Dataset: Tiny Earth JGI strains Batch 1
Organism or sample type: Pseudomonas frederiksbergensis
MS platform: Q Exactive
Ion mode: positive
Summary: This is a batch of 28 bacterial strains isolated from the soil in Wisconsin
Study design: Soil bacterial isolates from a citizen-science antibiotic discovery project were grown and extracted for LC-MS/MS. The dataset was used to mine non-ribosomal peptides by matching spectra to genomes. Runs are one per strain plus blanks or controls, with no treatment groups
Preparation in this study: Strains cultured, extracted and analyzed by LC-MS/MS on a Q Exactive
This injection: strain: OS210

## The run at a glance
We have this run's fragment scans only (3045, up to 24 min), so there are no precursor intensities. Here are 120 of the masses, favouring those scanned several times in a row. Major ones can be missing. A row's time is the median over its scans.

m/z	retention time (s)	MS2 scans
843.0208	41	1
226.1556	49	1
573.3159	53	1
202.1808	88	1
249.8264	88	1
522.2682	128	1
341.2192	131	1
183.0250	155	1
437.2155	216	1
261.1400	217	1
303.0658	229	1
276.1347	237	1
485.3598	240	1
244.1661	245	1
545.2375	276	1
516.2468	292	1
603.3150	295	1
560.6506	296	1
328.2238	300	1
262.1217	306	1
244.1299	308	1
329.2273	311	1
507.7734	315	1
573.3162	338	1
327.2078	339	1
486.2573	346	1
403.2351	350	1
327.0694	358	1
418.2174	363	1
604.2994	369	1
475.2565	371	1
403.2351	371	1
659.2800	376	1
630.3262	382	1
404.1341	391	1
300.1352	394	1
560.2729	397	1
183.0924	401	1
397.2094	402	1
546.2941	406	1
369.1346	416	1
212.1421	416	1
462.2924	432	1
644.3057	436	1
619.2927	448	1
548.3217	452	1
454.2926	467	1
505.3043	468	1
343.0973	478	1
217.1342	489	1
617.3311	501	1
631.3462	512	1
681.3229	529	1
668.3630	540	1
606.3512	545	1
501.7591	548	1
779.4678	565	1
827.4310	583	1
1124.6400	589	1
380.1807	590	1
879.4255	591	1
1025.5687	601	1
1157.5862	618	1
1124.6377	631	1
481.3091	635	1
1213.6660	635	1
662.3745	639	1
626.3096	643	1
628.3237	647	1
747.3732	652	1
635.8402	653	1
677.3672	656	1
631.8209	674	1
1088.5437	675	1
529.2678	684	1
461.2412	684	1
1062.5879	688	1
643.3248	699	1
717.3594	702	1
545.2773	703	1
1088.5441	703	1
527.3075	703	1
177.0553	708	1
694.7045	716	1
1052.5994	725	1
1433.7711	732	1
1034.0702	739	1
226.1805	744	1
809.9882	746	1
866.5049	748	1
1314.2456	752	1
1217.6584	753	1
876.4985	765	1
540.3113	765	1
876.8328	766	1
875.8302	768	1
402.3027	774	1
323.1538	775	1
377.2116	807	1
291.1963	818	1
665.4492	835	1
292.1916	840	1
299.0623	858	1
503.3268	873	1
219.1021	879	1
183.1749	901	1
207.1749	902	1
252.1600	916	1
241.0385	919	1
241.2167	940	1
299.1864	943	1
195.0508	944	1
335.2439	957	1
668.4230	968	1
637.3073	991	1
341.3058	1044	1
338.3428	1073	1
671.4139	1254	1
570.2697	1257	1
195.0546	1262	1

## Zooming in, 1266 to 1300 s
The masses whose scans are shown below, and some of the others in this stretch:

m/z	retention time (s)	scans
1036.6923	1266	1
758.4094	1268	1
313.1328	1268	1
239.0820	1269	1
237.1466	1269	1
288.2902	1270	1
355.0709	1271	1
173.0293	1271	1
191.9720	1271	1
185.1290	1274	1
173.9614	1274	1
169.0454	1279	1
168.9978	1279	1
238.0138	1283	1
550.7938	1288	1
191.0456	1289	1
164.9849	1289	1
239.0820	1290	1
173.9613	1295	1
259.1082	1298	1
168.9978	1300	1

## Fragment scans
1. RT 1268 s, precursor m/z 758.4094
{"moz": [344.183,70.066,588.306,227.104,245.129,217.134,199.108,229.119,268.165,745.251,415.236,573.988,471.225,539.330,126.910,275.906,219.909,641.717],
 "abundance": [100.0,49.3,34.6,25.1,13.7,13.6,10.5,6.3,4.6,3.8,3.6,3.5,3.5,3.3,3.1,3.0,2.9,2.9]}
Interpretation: C37H56N7O10+; most likely C37H55N7O10 as [M+H]+. No structure assigned. This scan alone may not settle the call. Confidence 0.87.
Chance of each structure for C37H55N7O10 [M+H]+:
CC(NC(=O)C(N)C(C)C)C(=O)N1CCCC1C(=O)NC(Cc1ccccc1)C(=O)N1CCCC1C(=O)NC(CCC(=O)O)C(=O)NC(C(=O)O)C(C)C (in silico) (15%)
other (85%)
Fragment ions:
70.066 C4H8N+
199.108 C9H15N2O3+
217.134 C13H17N2O+
227.104 C10H15N2O4+
229.119 C10H17N2O4+
245.129 C14H17N2O2+
344.183 C15H26N3O6+
588.306 C29H42N5O8+ (loss of C8H14N2O2)

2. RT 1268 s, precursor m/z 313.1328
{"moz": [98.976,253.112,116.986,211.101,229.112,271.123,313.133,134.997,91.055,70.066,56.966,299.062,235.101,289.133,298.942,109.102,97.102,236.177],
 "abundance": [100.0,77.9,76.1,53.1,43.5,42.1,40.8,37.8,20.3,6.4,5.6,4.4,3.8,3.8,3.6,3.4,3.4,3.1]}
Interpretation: Reads as calcium adduct ion (CaC14H25O5+). Confidence 0.69.

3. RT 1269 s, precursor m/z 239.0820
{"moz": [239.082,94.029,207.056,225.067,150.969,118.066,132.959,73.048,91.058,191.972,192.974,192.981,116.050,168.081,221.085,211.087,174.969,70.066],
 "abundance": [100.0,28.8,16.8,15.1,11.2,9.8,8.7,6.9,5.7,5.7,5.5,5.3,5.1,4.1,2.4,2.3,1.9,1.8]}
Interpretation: C14H11N2O2+; most likely C14H10N2O2 as [M+H]+. No structure assigned. Confidence 0.90.
Chance of each structure for C14H10N2O2 [M+H]+:
3-benzylpyrrolo[1,2-a]pyrazine-1,4-dione, O=C1N=C(Cc2ccccc2)C(=O)n2cccc21 (16%)
other (84%)
Fragment ions:
94.029 C5H4NO+ (loss of C9H7NO)
116.050 C8H6N+ (loss of C6H5NO2)
118.066 C8H8N+ (loss of C6H3NO2)
168.081 C12H10N+ (loss of C2HNO2)
207.056 C13H7N2O+ (loss of CH4O)
211.087 C13H11N2O+ (loss of CO)
225.067 C13H9N2O2+ (loss of CH2)
239.082 C14H11N2O2+ precursor

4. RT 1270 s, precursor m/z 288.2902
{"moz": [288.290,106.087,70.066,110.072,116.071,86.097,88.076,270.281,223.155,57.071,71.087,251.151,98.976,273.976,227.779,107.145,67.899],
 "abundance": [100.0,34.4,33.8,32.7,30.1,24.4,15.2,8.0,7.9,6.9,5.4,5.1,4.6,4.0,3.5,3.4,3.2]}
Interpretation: C17H38NO2+; most likely C17H37NO2 as [M+H]+. No structure assigned. Confidence 0.86.
Chance of each structure for C17H34O2 [M+NH4]+:
Methyl hexadecanoate, CCCCCCCCCCCCCCCC(=O)OC (16%)
FA 17:0, CCCCCCCCCCCCCCCCC(=O)O (5%)
other (79%)
Fragment ions:
57.071 C4H9+
70.066 C4H8N+
71.087 C5H11+
86.097 C5H12N+
88.076 C4H10NO+
106.087 C4H12NO2+ (loss of C13H26)
270.281 C17H36NO+ (loss of H2O)
288.290 C17H38NO2+ precursor

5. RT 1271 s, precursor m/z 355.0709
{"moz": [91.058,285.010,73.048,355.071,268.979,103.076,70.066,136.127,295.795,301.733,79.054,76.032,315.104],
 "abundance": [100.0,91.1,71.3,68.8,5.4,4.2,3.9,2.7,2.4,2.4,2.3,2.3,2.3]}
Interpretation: Reads as siloxane background ion. Confidence 0.95.

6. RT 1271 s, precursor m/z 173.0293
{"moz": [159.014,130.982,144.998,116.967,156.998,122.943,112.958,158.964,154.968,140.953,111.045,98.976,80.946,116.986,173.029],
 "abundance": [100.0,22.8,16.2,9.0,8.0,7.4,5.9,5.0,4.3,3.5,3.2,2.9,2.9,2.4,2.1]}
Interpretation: Reads as magnesium adduct ion (MgC4H6N4ONa+). Confidence 0.83.

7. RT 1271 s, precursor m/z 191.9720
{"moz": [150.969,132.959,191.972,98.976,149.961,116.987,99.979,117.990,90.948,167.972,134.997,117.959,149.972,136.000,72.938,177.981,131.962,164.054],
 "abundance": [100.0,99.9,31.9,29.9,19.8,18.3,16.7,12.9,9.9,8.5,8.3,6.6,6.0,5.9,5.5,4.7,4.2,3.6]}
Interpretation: Reads as inorganic or metal-containing ion. Confidence 0.80.

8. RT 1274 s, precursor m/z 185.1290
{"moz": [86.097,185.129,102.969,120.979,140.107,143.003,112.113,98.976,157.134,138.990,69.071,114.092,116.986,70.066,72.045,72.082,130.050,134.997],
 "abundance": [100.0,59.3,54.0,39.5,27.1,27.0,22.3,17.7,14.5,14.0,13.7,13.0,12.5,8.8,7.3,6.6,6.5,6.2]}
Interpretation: Ion formula C9H17N2O2+; adduct and structure open. Confidence 0.96.
Chance of each structure for C9H16N2O2 [M+H]+:
3-methyl-6-(2-methylpropyl)piperazine-2,5-dione, CC(C)CC1NC(=O)C(C)NC1=O (15%)
3-[(2S)-Butan-2-yl]-6-methylpiperazine-2,5-dione, CCC(C)C1NC(=O)C(C)NC1=O (9%)
other (76%)
Fragment ions:
69.071 C5H9+ (loss of C4H8N2O2)
70.066 C4H8N+ (loss of C5H9NO2)
72.045 C3H6NO+ (loss of C6H11NO)
72.082 C4H10N+ (loss of C5H7NO2)
86.097 C5H12N+ (loss of C4H5NO2)
112.113 C7H14N+ (loss of C2H3NO2)
114.092 C6H12NO+ (loss of C3H5NO)
140.107 C8H14NO+ (loss of CH3NO)
157.134 C8H17N2O+ (loss of CO)
185.129 C9H17N2O2+ precursor

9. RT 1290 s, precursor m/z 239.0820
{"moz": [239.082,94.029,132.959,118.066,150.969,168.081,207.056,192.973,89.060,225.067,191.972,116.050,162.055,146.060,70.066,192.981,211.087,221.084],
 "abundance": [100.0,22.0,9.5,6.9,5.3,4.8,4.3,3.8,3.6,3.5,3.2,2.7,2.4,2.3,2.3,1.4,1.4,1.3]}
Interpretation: C14H11N2O2+; most likely C14H10N2O2 as [M+H]+. No structure assigned. Confidence 0.91.
Chance of each structure for C14H10N2O2 [M+H]+:
3-benzylpyrrolo[1,2-a]pyrazine-1,4-dione, O=C1N=C(Cc2ccccc2)C(=O)n2cccc21 (16%)
other (84%)
Fragment ions:
94.029 C5H4NO+ (loss of C9H7NO)
116.050 C8H6N+ (loss of C6H5NO2)
118.066 C8H8N+ (loss of C6H3NO2)
146.060 C9H8NO+ (loss of C5H3NO)
162.055 C9H8NO2+ (loss of C5H3N)
168.081 C12H10N+ (loss of C2HNO2)
207.056 C13H7N2O+ (loss of CH4O)
211.087 C13H11N2O+ (loss of CO)
225.067 C13H9N2O2+ (loss of CH2)
239.082 C14H11N2O2+ precursor

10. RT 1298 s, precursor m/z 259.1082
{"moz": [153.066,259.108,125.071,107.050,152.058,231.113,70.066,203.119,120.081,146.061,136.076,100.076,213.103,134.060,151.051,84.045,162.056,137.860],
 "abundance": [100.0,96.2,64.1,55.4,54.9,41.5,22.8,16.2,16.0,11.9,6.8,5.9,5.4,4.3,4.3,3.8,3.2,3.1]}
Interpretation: C14H15N2O3+; most likely C14H14N2O3 as [M+H]+. No structure assigned. Confidence 0.96.
Chance of each structure for C14H14N2O3 [M+H]+:
O=C1NC(Cc2ccc(O)cc2)C(=O)N2CCC=C12 (56%)
other (44%)
Fragment ions:
70.066 C4H8N+ (loss of C10H7NO3)
100.076 C5H10NO+ (loss of C9H5NO2)
107.050 C7H7O+ (loss of C7H8N2O2)
120.081 C8H10N+ (loss of C6H5NO3)
125.071 C6H9N2O+ (loss of C8H6O2)
134.060 C8H8NO+ (loss of C6H7NO2)
136.076 C8H10NO+ (loss of C6H5NO2)
146.061 C9H8NO+ (loss of C5H7NO2)
151.051 C7H7N2O2+ (loss of C7H8O)
152.058 C7H8N2O2+•
153.066 C7H9N2O2+ (loss of C7H6O)
203.119 C12H15N2O+ (loss of C2O2)
213.103 C13H13N2O+ (loss of CH2O2)
231.113 C13H15N2O2+ (loss of CO)
259.108 C14H15N2O3+ precursor

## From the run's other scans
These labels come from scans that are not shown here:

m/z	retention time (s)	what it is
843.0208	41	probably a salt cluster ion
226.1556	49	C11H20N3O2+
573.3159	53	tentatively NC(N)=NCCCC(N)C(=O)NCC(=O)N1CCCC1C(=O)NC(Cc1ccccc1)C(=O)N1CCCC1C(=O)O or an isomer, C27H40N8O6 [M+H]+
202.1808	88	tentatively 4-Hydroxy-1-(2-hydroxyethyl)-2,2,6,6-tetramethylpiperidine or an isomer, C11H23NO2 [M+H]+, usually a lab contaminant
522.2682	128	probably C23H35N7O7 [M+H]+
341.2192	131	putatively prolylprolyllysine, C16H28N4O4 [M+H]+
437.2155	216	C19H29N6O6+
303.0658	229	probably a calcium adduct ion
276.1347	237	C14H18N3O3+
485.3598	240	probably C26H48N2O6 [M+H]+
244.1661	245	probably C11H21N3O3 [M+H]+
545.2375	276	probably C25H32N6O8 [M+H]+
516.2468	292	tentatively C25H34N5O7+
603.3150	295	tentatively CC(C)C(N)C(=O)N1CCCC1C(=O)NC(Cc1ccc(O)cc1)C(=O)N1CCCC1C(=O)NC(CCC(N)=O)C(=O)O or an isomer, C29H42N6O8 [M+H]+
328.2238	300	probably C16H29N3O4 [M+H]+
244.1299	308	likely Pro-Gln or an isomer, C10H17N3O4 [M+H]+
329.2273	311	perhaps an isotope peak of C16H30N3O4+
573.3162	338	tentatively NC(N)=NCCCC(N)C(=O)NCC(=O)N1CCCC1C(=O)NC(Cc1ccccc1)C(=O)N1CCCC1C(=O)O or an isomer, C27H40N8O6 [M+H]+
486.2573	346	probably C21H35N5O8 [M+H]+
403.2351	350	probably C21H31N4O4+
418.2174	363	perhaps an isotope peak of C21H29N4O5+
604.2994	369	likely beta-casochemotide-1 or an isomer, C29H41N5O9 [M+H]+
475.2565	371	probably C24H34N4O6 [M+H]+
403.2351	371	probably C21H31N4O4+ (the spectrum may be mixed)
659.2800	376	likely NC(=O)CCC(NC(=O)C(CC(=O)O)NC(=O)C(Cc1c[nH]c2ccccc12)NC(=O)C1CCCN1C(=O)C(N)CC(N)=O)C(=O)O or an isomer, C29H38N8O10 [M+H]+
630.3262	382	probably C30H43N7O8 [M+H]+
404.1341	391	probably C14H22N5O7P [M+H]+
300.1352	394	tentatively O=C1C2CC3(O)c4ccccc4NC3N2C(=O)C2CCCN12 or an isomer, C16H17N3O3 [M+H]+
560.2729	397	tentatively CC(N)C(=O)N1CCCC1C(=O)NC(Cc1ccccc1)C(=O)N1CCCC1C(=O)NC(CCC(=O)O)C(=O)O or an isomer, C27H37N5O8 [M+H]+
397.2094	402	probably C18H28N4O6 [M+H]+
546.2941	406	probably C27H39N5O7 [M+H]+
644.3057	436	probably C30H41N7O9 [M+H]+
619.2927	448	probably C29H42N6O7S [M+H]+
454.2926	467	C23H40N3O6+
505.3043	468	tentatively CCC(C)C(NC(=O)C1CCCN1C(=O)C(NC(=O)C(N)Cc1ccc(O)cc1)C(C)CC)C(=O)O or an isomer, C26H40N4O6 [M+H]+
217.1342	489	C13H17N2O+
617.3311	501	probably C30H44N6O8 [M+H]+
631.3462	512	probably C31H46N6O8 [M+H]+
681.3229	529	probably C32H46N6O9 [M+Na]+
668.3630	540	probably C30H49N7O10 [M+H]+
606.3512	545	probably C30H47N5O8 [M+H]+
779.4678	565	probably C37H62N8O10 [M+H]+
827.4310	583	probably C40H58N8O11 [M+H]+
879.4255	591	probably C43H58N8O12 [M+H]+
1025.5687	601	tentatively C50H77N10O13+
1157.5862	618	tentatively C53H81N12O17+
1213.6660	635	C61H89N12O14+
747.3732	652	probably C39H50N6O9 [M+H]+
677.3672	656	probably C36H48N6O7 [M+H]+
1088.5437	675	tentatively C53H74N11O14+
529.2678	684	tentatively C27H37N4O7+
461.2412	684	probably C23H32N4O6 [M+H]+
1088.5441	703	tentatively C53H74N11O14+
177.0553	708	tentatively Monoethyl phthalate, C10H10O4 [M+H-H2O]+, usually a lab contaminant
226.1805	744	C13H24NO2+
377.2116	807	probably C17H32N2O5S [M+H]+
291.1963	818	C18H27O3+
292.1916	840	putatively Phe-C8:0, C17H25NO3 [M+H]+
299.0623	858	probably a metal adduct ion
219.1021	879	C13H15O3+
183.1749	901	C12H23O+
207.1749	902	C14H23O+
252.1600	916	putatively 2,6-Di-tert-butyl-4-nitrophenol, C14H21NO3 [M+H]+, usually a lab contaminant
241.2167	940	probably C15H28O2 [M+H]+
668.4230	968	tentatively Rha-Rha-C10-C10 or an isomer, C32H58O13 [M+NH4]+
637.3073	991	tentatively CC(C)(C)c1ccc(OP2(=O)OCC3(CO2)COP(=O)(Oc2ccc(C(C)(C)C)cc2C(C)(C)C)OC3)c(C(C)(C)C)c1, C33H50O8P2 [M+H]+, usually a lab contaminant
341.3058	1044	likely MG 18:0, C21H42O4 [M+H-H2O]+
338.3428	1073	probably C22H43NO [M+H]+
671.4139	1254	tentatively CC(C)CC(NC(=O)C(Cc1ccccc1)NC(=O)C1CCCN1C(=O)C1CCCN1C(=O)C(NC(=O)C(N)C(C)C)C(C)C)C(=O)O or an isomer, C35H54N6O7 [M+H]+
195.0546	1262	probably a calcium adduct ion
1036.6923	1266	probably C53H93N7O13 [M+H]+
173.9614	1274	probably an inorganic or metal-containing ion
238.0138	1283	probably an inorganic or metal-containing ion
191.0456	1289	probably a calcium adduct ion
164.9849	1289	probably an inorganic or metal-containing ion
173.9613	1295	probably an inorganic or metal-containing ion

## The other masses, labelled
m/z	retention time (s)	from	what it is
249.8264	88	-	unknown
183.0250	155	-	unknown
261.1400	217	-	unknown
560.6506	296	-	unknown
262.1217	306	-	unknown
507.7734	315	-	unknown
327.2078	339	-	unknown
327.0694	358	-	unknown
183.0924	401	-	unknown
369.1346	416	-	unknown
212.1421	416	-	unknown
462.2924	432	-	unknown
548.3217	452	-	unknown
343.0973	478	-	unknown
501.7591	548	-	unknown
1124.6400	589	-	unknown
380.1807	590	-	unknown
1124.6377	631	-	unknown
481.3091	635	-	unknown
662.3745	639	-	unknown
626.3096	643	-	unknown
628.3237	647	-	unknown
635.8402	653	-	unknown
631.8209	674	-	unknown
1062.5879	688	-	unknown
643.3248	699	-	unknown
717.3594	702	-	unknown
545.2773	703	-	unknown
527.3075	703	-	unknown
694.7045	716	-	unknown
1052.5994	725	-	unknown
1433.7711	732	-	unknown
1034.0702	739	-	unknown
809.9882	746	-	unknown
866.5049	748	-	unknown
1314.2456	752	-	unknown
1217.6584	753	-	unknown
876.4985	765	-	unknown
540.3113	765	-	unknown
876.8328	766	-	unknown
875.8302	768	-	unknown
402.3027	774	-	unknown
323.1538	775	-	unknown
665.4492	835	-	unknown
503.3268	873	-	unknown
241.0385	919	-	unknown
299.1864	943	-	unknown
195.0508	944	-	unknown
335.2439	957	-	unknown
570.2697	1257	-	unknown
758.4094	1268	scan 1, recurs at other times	probably C37H55N7O10 [M+H]+ (perhaps background, or a peak's tail)
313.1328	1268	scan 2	probably a calcium adduct ion
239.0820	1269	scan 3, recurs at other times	probably C14H10N2O2 [M+H]+ (perhaps background, or a peak's tail)
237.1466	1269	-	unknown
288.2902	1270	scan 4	probably C17H37NO2 [M+H]+
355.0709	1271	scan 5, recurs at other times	probably a siloxane background ion (perhaps background, or a peak's tail)
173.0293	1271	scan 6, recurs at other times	probably a magnesium adduct ion (perhaps background, or a peak's tail)
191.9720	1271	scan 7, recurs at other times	probably an inorganic or metal-containing ion (perhaps background, or a peak's tail)
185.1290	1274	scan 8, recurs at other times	C9H17N2O2+ (perhaps background, or a peak's tail)
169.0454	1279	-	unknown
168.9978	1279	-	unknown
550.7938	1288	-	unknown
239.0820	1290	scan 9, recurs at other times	probably C14H10N2O2 [M+H]+ (perhaps background, or a peak's tail)
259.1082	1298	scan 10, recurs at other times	probably C14H14N2O3 [M+H]+ (perhaps background, or a peak's tail)
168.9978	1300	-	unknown